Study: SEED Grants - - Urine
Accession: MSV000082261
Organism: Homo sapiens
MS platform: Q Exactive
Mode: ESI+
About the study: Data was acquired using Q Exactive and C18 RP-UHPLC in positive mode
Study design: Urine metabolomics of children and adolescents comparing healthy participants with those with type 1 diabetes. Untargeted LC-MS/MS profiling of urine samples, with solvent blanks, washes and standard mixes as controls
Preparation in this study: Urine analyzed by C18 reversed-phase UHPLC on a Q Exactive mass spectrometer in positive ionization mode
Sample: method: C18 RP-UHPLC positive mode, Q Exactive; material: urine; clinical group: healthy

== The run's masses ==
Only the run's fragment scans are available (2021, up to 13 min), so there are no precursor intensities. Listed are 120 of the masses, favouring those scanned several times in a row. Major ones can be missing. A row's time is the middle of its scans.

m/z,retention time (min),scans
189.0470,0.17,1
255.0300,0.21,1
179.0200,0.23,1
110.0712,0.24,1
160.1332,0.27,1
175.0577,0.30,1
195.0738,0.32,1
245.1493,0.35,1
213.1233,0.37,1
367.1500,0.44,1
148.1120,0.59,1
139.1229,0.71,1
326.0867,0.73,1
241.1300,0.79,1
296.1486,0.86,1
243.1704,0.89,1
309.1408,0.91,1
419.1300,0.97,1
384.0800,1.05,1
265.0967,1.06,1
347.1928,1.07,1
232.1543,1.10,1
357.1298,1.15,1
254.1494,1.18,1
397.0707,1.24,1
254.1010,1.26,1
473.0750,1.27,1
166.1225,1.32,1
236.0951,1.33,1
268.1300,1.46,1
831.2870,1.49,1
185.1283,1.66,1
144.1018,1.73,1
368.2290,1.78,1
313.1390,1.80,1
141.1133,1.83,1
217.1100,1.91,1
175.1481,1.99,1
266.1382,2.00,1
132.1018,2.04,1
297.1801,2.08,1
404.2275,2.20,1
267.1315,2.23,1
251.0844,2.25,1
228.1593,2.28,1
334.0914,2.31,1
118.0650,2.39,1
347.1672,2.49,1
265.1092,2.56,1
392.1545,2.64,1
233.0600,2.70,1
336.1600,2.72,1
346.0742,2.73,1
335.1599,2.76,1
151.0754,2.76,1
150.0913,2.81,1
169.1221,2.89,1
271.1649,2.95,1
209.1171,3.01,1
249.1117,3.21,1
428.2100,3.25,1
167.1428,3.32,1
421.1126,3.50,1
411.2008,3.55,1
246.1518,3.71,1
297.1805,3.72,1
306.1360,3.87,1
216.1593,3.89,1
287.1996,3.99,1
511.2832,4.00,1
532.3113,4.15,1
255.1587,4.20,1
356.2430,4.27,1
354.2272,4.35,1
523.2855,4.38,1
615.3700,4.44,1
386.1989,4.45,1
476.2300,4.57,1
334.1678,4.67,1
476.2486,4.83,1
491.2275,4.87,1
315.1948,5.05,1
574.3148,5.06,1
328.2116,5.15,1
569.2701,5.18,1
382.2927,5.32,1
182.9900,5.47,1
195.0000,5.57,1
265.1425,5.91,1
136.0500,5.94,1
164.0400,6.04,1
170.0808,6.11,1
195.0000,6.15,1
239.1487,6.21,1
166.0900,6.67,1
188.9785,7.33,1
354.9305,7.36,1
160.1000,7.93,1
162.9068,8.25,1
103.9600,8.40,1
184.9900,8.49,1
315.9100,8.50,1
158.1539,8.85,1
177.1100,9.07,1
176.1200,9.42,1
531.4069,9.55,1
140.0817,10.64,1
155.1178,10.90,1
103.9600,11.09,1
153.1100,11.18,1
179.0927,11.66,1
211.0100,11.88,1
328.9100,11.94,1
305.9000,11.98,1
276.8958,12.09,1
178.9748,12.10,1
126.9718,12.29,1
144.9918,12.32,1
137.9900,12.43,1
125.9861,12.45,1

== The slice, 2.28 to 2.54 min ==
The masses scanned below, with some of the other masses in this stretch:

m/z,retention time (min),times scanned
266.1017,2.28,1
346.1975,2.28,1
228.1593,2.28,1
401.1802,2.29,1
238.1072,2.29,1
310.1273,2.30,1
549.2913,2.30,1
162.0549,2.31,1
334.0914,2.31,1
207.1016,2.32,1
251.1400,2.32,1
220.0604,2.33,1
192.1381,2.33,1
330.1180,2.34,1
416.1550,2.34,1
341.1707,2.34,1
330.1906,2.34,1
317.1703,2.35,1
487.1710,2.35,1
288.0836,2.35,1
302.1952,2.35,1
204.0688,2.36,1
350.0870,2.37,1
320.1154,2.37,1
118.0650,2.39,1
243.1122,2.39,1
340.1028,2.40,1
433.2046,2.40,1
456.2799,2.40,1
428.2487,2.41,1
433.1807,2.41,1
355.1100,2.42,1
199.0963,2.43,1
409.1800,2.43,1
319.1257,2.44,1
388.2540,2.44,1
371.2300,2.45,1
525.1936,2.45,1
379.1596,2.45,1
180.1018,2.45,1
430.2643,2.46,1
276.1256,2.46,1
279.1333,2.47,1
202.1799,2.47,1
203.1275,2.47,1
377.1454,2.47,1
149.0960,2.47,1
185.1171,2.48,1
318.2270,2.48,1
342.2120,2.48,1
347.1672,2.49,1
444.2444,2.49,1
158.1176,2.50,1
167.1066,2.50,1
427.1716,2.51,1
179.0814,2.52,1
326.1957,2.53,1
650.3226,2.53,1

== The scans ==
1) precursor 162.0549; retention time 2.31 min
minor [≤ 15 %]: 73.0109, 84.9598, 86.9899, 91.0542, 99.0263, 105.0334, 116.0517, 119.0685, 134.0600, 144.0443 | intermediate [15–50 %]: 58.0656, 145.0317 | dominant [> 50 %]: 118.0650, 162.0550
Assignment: Ion C9H8NO2+, likely [M+H]+ of C9H7NO2; structure open. Estimated probability 0.99.
Peak assignments:
  91.0542: C7H7+ (C2HNO2 lost)
  105.0334: C7H5O+ (C2H3NO lost)
  118.0650: C8H8N+ (CO2 lost)
  134.0600: C8H8NO+ (CO lost)
  144.0443: C9H6NO+ (H2O lost)
  162.0550: C9H8NO2+ (precursor)

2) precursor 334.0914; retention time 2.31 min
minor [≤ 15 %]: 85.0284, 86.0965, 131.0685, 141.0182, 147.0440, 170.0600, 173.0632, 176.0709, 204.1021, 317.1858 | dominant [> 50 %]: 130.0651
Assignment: Composition C16H16NO7+; not identified further. Estimated probability 0.99.
Peak assignments:
  85.0284: C4H5O2+
  130.0651: C9H8N+
  141.0182: C6H5O4+
  147.0440: C9H7O2+
  170.0600: C11H8NO+
  176.0709: C10H10NO2+
  204.1021: C12H14NO2+
Ranked candidates for C16H17NO8 [M+H-H2O]+:
  7% Indolylacetylglucuronide, O=C(Cc1c[nH]c2ccccc12)OC1OC(C(=O)O)C(O)C(O)C1O
  4% O=C(O)Cc1cn(C2OC(C(=O)O)C(O)C(O)C2O)c2ccccc12 (in silico)
  89% something else

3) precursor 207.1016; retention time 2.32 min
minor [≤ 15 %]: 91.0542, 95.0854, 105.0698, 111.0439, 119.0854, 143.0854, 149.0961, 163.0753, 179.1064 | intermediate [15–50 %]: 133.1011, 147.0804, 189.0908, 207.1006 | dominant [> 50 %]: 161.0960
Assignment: Composition C12H15O3+; not identified further. Estimated probability 1.00.
Peak assignments:
  91.0542: C7H7+
  95.0854: C7H11+
  105.0698: C8H9+
  111.0439: C6H7O2+ (C6H8O lost)
  119.0854: C9H11+ (C3H4O3 lost)
  133.1011: C10H13+ (C2H2O3 lost)
  143.0854: C11H11+ (CH2O2 + H2O lost)
  147.0804: C10H11O+ (C2H4O2 lost)
  149.0961: C10H13O+ (C2H2O2 lost)
  161.0960: C11H13O+ (CH2O2 lost)
  163.0753: C10H11O2+ (C2H4O lost)
  179.1064: C11H15O2+ (CO lost)
  189.0908: C12H13O2+ (H2O lost)
  207.1006: C12H15O3+ (precursor)

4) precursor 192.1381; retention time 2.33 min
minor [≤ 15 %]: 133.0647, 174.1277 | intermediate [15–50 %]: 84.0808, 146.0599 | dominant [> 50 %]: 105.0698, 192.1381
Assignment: Composition C12H18NO+; not identified further. Estimated probability 0.99.
Peak assignments:
  84.0808: C5H10N+
  105.0698: C8H9+ (C4H9NO lost)
  133.0647: C9H9O+ (C3H9N lost)
  174.1277: C12H16N+ (H2O lost)
  192.1381: C12H18NO+ (precursor)

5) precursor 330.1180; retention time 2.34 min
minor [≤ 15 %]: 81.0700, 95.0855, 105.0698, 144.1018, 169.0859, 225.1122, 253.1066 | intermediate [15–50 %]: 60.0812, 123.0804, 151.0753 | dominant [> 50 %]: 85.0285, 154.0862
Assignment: Tentative composition C14H20NO8+. Estimated probability 0.75.
Peak assignments:
  60.0812: C3H10N+
  81.0700: C6H9+
  85.0285: C4H5O2+
  95.0855: C7H11+
  105.0698: C8H9+
  123.0804: C8H11O+
  144.1018: C7H14NO2+
  151.0753: C9H11O2+
  154.0862: C8H12NO2+
  169.0859: C9H13O3+
  225.1122: C12H17O4+
  253.1066: C13H17O5+ (CH3NO3 lost)

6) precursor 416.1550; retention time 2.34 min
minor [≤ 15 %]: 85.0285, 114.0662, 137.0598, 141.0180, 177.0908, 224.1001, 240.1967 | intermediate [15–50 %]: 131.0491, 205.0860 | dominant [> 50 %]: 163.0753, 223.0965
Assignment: Ion C18H26NO10+, likely [M+NH4]+ of C18H22O10; structure open. Estimated probability 0.99.
Peak assignments:
  85.0285: C4H5O2+
  131.0491: C9H7O+
  137.0598: C8H9O2+
  141.0180: C6H5O4+
  163.0753: C10H11O2+
  177.0908: C11H13O2+
  205.0860: C12H13O3+
  223.0965: C12H15O4+
Ranked candidates for C18H22O10 [M+NH4]+:
  25% COc1cc(CC2CCC(=O)O2)ccc1OC1OC(C(=O)O)C(O)C(O)C1O
  7% COc1ccc(CC2CCC(=O)O2)cc1OC1OC(C(=O)O)C(O)C(O)C1O
  68% something else

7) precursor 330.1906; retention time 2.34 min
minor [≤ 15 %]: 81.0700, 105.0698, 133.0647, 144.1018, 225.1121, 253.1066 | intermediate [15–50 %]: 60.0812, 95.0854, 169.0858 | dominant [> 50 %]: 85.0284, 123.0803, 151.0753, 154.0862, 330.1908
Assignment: CAR 9:2;O2, C16H27NO6, [M+H]+; acylcarnitine by its class-specific fragments.
Peak assignments:
  60.0812: C3H10N+
  81.0700: C6H9+
  85.0284: C4H5O2+
  95.0854: C7H11+
  105.0698: C8H9+
  123.0803: C8H11O+
  133.0647: C9H9O+
  144.1018: C7H14NO2+
  151.0753: C9H11O2+
  154.0862: C8H12NO2+
  169.0858: C9H13O3+
  225.1121: C12H17O4+
  253.1066: C13H17O5+
  330.1908: C16H28NO6+ (precursor)

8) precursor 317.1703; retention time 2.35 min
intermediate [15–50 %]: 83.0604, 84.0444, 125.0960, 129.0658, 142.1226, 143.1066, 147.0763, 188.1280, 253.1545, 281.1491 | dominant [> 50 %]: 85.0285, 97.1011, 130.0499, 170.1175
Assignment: Ion C14H25N2O6+, likely [M+H]+ of C14H24N2O6; structure open. Estimated probability 1.00. Class: Carboxylic acids and derivatives.
Peak assignments:
  83.0604: C4H7N2+
  84.0444: C4H6NO+
  85.0285: C4H5O2+
  97.1011: C7H13+
  125.0960: C8H13O+
  129.0658: C5H9N2O2+
  130.0499: C5H8NO3+
  142.1226: C8H16NO+
  143.1066: C8H15O2+
  147.0763: C5H11N2O3+
  170.1175: C9H16NO2+
  188.1280: C9H18NO3+
  253.1545: C13H21N2O3+ (CH2O2 + H2O lost)
  281.1491: C14H21N2O4+ (2 H2O lost)

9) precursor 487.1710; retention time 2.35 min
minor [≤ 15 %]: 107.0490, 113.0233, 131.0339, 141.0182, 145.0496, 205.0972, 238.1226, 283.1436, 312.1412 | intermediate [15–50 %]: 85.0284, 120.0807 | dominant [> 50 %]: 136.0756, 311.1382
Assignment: Ion C24H27N2O9+, likely [M+H]+ of C24H26N2O9; structure open. Estimated probability 0.95.
Peak assignments:
  85.0284: C4H5O2+
  107.0490: C7H7O+
  113.0233: C5H5O3+
  120.0807: C8H10N+
  131.0339: C5H7O4+
  136.0756: C8H10NO+
  141.0182: C6H5O4+
  145.0496: C6H9O4+
  205.0972: C11H13N2O2+
  238.1226: C16H16NO+
  283.1436: C17H19N2O2+
  311.1382: C18H19N2O3+
Ranked candidates for C24H26N2O9 [M+H]+:
  18% O=C1NC(Cc2ccc(OC3OC(C(=O)O)C(O)C(O)C3O)cc2)C(=O)NC1Cc1ccccc1 (in silico)
  82% something else

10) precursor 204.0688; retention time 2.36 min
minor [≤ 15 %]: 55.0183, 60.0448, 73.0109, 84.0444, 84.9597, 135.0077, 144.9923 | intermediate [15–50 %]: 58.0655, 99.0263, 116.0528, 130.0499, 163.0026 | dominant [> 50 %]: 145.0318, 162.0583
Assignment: Composition C8H14NO3S+; not identified further. Estimated probability 1.00. Class: Carboxylic acids and derivatives.
Peak assignments:
  55.0183: C3H3O+
  58.0655: C3H8N+
  60.0448: C2H6NO+
  73.0109: C3H5S+
  84.0444: C4H6NO+
  99.0263: C5H7S+
  116.0528: C5H10NS+ (C3H4O3 lost)
  130.0499: C5H8NO3+ (C3H6S lost)
  145.0318: C6H9O2S+ (C2H5NO lost)
  162.0583: C6H12NO2S+ (C2H2O lost)

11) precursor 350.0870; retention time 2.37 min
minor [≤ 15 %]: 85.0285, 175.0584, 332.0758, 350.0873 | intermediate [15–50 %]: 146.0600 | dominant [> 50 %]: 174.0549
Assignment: Ion C16H16NO8+, likely [M+H]+ of C16H15NO8; structure open. Estimated probability 0.91.
Peak assignments:
  85.0285: C4H5O2+
  146.0600: C9H8NO+
  174.0549: C10H8NO2+
  332.0758: C16H14NO7+ (H2O lost)
  350.0873: C16H16NO8+ (precursor)

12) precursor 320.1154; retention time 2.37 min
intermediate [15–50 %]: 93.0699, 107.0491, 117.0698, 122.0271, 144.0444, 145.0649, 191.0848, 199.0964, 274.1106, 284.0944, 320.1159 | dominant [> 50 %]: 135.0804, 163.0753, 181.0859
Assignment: Ion C13H22NO6S+, likely [M+H]+ of C13H21NO6S; structure open. Estimated probability 0.94.
Peak assignments:
  93.0699: C7H9+
  107.0491: C7H7O+
  117.0698: C9H9+
  122.0271: C3H8NO2S+
  135.0804: C9H11O+
  144.0444: C9H6NO+
  145.0649: C10H9O+
  163.0753: C10H11O2+
  181.0859: C10H13O3+
  199.0964: C10H15O4+
  274.1106: C12H20NO4S+ (CH2O2 lost)
  284.0944: C13H18NO4S+ (2 H2O lost)
  320.1159: C13H22NO6S+ (precursor)

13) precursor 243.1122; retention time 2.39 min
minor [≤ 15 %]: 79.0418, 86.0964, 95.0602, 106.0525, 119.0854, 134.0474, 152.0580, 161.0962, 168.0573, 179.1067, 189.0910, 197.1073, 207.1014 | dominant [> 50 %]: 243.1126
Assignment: Composition C14H15N2O2+; not identified further. Estimated probability 0.99.
Peak assignments:
  79.0418: C5H5N+•
  95.0602: C5H7N2+
  106.0525: C6H6N2+•
  119.0854: C9H11+
  134.0474: C7H6N2O+•
  152.0580: C7H8N2O2+•
  161.0962: C11H13O+ (C3H2N2O lost)
  168.0573: C12H8O+•
  189.0910: C12H13O2+ (C2H2N2 lost)
  197.1073: C13H13N2+ (CH2O2 lost)
  243.1126: C14H15N2O2+ (precursor)

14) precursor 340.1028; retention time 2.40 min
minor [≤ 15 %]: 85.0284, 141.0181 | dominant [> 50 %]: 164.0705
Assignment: Composition C15H18NO8+; not identified further. Estimated probability 1.00. Class: Organooxygen compounds.
Peak assignments:
  85.0284: C4H5O2+
  141.0181: C6H5O4+
  164.0705: C9H10NO2+

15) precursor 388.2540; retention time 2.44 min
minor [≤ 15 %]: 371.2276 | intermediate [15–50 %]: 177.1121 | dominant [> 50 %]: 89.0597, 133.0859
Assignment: C16H34O9, seen as [M+NH4]+; assigned to Octaethylene glycol, OCCOCCOCCOCCOCCOCCOCCOCCO. Estimated probability 0.90.
Peak assignments:
  89.0597: C4H9O2+
  133.0859: C6H13O3+
  177.1121: C8H17O4+
  371.2276: C16H35O9+ (NH3 lost)
Ranked candidates for C16H34O9 [M+NH4]+:
  90% Octaethylene glycol, OCCOCCOCCOCCOCCOCCOCCOCCO
  10% something else

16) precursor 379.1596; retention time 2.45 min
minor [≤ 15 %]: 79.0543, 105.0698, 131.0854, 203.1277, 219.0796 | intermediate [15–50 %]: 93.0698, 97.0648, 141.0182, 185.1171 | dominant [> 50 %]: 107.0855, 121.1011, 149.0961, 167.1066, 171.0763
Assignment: Ion C16H27O10+, likely [M+H]+ of C16H26O10; structure open. Estimated probability 0.95.
Peak assignments:
  79.0543: C6H7+
  93.0698: C7H9+
  97.0648: C6H9O+
  105.0698: C8H9+
  107.0855: C8H11+
  121.1011: C9H13+
  131.0854: C10H11+
  141.0182: C6H5O4+
  149.0961: C10H13O+
  167.1066: C10H15O2+
  185.1171: C10H17O3+
  203.1277: C10H19O4+

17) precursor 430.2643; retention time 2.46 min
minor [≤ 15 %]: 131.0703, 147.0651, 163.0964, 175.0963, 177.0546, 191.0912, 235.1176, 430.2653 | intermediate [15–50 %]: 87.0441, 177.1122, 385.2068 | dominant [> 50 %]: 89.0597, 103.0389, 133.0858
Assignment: Ion C18H40NO10+, likely [M+NH4]+ of C18H36O10; structure open. Estimated probability 0.94.
Peak assignments:
  87.0441: C4H7O2+
  89.0597: C4H9O2+
  103.0389: C4H7O3+
  131.0703: C6H11O3+
  133.0858: C6H13O3+
  147.0651: C6H11O4+
  163.0964: C7H15O4+
  175.0963: C8H15O4+
  177.0546: C10H9O3+
  177.1122: C8H17O4+
  191.0912: C8H15O5+
  235.1176: C10H19O6+
  385.2068: C16H33O10+ (C2H7N lost)
  430.2653: C18H40NO10+ (precursor)
Ranked candidates for C18H36O10 [M+NH4]+:
  35% CCOC(=O)COCCOCCOCCOCCOCCOCCOCCO
  13% COC(=O)CCOCCOCCOCCOCCOCCOCCOCCO
  52% something else

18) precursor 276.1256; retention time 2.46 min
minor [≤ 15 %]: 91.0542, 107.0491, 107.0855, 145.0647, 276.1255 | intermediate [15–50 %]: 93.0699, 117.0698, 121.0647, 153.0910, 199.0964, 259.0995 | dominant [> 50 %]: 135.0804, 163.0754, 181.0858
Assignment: Ion C12H22NO4S+, likely [M+NH4]+ of C12H18O4S; structure open. Estimated probability 0.93.
Peak assignments:
  91.0542: C7H7+
  93.0699: C7H9+
  107.0491: C7H7O+
  107.0855: C8H11+
  117.0698: C9H9+
  121.0647: C8H9O+
  135.0804: C9H11O+
  145.0647: C10H9O+
  153.0910: C9H13O2+
  163.0754: C10H11O2+
  181.0858: C10H13O3+
  199.0964: C10H15O4+ (C2H7NS lost)
  259.0995: C12H19O4S+ (NH3 lost)
  276.1255: C12H22NO4S+ (precursor)

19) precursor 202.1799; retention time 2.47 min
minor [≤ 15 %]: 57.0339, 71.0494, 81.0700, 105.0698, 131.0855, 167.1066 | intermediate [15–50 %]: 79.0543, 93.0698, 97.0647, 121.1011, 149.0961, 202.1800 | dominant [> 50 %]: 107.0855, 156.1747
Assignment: Ion C11H24NO2+, likely [M+H]+ of C11H23NO2; structure open. Estimated probability 0.99.
Peak assignments:
  57.0339: C3H5O+
  71.0494: C4H7O+
  79.0543: C6H7+
  81.0700: C6H9+
  93.0698: C7H9+
  97.0647: C6H9O+
  105.0698: C8H9+
  107.0855: C8H11+
  121.1011: C9H13+
  156.1747: C10H22N+ (CH2O2 lost)
  202.1800: C11H24NO2+ (precursor)

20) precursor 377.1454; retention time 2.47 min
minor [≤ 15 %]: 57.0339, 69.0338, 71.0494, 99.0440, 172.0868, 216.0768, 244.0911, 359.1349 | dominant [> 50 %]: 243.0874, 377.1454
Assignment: Level 2: Riboflavin | C17H20N4O6 | [M+H]+ | Cc1cc2nc3c(O)nc(=O)nc-3n(CC(O)C(O)C(O)CO)c2cc1C.
Peak assignments:
  57.0339: C3H5O+
  69.0338: C4H5O+
  71.0494: C4H7O+
  99.0440: C5H7O2+
  172.0868: C10H10N3+
  216.0768: C11H10N3O2+
  359.1349: C17H19N4O5+ (H2O lost)
  377.1454: C17H21N4O6+ (precursor)

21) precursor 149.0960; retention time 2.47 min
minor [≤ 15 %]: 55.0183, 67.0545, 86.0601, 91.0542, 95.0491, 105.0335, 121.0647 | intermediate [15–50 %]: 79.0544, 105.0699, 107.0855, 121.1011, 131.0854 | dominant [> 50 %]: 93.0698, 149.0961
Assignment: Composition C10H13O+; not identified further. Estimated probability 1.00.
Peak assignments:
  55.0183: C3H3O+ (C7H10 lost)
  67.0545: C5H7+ (C5H6O lost)
  79.0544: C6H7+ (C4H6O lost)
  91.0542: C7H7+ (C3H6O lost)
  93.0698: C7H9+ (C3H4O lost)
  95.0491: C6H7O+ (C4H6 lost)
  105.0335: C7H5O+ (C3H8 lost)
  105.0699: C8H9+ (C2H4O lost)
  107.0855: C8H11+ (C2H2O lost)
  121.0647: C8H9O+ (C2H4 lost)
  121.1011: C9H13+ (CO lost)
  131.0854: C10H11+ (H2O lost)
  149.0961: C10H13O+ (precursor)

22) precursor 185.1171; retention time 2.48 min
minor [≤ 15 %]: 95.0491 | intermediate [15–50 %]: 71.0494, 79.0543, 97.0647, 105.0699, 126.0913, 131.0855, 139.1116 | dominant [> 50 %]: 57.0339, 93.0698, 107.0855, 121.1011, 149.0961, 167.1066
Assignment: Composition C10H17O3+; not identified further. Estimated probability 1.00.
Peak assignments:
  57.0339: C3H5O+
  71.0494: C4H7O+
  79.0543: C6H7+
  93.0698: C7H9+ (C3H8O3 lost)
  95.0491: C6H7O+ (C4H10O2 lost)
  97.0647: C6H9O+ (C4H8O2 lost)
  105.0699: C8H9+
  107.0855: C8H11+ (C2H6O3 lost)
  121.1011: C9H13+ (CH2O2 + H2O lost)
  131.0855: C10H11+ (3 H2O lost)
  139.1116: C9H15O+ (CH2O2 lost)
  149.0961: C10H13O+ (2 H2O lost)
  167.1066: C10H15O2+ (H2O lost)

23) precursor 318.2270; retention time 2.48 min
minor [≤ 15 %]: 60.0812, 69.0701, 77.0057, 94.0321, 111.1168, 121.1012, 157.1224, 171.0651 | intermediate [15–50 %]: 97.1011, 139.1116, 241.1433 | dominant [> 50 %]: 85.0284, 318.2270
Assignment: Fragments are those of a acylcarnitine. Mass fits CAR 9:0;O, C16H31NO5, as [M+H]+.
Peak assignments:
  60.0812: C3H10N+
  69.0701: C5H9+
  85.0284: C4H5O2+
  97.1011: C7H13+
  111.1168: C8H15+
  121.1012: C9H13+
  139.1116: C9H15O+
  157.1224: C9H17O2+
  171.0651: C8H11O4+
  241.1433: C13H21O4+
  318.2270: C16H32NO5+ (precursor)

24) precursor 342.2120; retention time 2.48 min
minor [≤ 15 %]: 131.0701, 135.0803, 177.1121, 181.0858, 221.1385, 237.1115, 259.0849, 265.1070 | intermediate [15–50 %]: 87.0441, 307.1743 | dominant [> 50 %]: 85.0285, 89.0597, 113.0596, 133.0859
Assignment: Ion C14H32NO8+, likely [M+NH4]+ of C14H28O8; structure open. Estimated probability 0.98.
Peak assignments:
  85.0285: C4H5O2+
  87.0441: C4H7O2+
  89.0597: C4H9O2+
  113.0596: C6H9O2+
  131.0701: C6H11O3+
  133.0859: C6H13O3+
  135.0803: C9H11O+
  177.1121: C8H17O4+
  181.0858: C10H13O3+
  221.1385: C10H21O5+
  307.1743: C14H27O7+ (H2O + NH3 lost)

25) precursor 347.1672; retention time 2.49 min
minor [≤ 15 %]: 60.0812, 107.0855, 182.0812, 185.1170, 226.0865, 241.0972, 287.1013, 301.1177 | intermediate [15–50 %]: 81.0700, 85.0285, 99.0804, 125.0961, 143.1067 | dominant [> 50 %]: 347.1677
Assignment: Appears at about the same time as scan 24, and the two masses fit one molecule, C14H28O8, as [M+NH4]+ there and [M+Na]+ here. So this ion is probably C14H28NaO8+.
Peak assignments:
  81.0700: C6H9+
  85.0285: C4H5O2+
  99.0804: C6H11O+
  107.0855: C8H11+
  125.0961: C8H13O+
  143.1067: C8H15O2+
  185.1170: C10H17O3+
  347.1677: C14H28NaO8+ (precursor)

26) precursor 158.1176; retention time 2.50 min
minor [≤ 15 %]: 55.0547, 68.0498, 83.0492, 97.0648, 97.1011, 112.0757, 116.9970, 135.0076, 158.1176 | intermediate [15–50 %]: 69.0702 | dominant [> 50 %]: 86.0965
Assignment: Composition C8H16NO2+; not identified further. Estimated probability 0.99.
Peak assignments:
  55.0547: C4H7+
  68.0498: C4H6N+ (C4H10O2 lost)
  69.0702: C5H9+ (C3H7NO2 lost)
  83.0492: C5H7O+ (C3H9NO lost)
  86.0965: C5H12N+ (C3H4O2 lost)
  97.0648: C6H9O+ (C2H7NO lost)
  97.1011: C7H13+ (CH3NO2 lost)
  112.0757: C6H10NO+ (C2H6O lost)
  158.1176: C8H16NO2+ (precursor)

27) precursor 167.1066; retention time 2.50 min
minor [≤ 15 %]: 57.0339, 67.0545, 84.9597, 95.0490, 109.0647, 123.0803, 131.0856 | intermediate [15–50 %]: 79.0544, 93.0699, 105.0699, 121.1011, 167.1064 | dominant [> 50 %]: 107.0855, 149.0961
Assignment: Composition C10H15O2+; not identified further. Estimated probability 1.00.
Peak assignments:
  57.0339: C3H5O+
  67.0545: C5H7+
  79.0544: C6H7+ (C4H8O2 lost)
  93.0699: C7H9+ (C3H6O2 lost)
  95.0490: C6H7O+ (C4H8O lost)
  105.0699: C8H9+ (C2H6O2 lost)
  107.0855: C8H11+ (C2H4O2 lost)
  109.0647: C7H9O+ (C3H6O lost)
  121.1011: C9H13+ (CH2O2 lost)
  123.0803: C8H11O+ (C2H4O lost)
  131.0856: C10H11+ (2 H2O lost)
  149.0961: C10H13O+ (H2O lost)
  167.1064: C10H15O2+ (precursor)

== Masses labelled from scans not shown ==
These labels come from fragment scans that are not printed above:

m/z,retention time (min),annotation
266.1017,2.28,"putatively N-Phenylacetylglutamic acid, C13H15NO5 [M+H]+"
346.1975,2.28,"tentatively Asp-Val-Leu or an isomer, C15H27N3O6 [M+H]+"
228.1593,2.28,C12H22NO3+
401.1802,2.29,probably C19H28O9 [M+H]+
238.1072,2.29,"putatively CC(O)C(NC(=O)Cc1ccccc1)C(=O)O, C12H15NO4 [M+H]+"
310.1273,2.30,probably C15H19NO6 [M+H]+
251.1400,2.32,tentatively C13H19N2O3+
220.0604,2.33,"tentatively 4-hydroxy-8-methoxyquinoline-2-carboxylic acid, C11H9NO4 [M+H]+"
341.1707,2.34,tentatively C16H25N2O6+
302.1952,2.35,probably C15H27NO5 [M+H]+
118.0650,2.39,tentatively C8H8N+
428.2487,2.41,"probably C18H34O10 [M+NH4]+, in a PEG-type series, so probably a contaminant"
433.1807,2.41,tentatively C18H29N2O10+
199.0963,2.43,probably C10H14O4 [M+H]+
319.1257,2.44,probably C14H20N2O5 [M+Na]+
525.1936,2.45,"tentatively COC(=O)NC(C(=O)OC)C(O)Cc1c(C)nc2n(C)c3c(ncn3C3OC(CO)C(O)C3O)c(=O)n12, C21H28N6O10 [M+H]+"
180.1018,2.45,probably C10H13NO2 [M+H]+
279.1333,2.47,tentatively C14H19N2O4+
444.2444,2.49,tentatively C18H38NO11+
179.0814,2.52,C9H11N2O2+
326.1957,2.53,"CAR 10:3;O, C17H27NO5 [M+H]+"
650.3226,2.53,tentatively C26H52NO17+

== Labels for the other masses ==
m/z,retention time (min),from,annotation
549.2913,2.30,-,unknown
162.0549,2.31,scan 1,probably C9H7NO2 [M+H]+
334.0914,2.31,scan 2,C16H16NO7+
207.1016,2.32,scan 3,C12H15O3+
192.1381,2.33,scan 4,C12H18NO+
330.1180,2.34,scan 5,tentatively C14H20NO8+
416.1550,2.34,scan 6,probably C18H22O10 [M+NH4]+
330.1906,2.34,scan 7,"CAR 9:2;O2, C16H27NO6 [M+H]+"
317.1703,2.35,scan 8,probably C14H24N2O6 [M+H]+
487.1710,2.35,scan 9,probably C24H26N2O9 [M+H]+
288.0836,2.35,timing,probably [M+Na]+ of the molecule that gives 266.1017 (putatively N-Phenylacetylglutamic acid)
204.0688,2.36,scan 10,C8H14NO3S+
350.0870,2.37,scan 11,probably C16H15NO8 [M+H]+
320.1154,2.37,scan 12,probably C13H21NO6S [M+H]+
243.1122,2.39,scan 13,C14H15N2O2+
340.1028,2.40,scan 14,C15H18NO8+
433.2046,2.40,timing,"probably [M+Na]+ of the molecule that gives 428.2487 (C18H34O10), in a PEG-type series, so probably a contaminant"
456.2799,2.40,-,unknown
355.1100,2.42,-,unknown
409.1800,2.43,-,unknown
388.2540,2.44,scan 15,"Octaethylene glycol, C16H34O9 [M+NH4]+, usually a lab contaminant"
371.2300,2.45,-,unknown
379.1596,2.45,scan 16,probably C16H26O10 [M+H]+
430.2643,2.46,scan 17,"probably C18H36O10 [M+NH4]+, in a PEG-type series, so probably a contaminant"
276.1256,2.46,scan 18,probably C12H18O4S [M+NH4]+
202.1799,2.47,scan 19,probably C11H23NO2 [M+H]+
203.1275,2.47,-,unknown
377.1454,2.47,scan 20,"putatively Riboflavin, C17H20N4O6 [M+H]+"
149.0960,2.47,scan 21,C10H13O+
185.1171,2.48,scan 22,C10H17O3+
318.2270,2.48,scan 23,"CAR 9:0;O, C16H31NO5 [M+H]+"
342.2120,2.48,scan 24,"probably C14H28O8 [M+NH4]+, in a PEG-type series, so probably a contaminant"
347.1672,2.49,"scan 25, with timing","probably [M+Na]+ of the molecule that gives 342.2120 (C14H28O8), in a PEG-type series, so probably a contaminant"
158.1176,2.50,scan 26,C8H16NO2+
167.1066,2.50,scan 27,C10H15O2+
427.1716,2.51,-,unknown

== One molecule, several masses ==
- At 2.28 min, 2 masses probably come from one molecule, putatively N-Phenylacetylglutamic acid (C13H15NO5): 266.1017 [M+H]+ and 288.0836 [M+Na]+.
- At 2.41 min, 2 masses probably come from one molecule, C18H34O10, in a PEG-type series, so probably a contaminant: 428.2487 [M+NH4]+ and 433.2046 [M+Na]+.
- At 2.48 min, 2 masses probably come from one molecule, C14H28O8, in a PEG-type series, so probably a contaminant: 342.2120 [M+NH4]+ and 347.1672 [M+Na]+.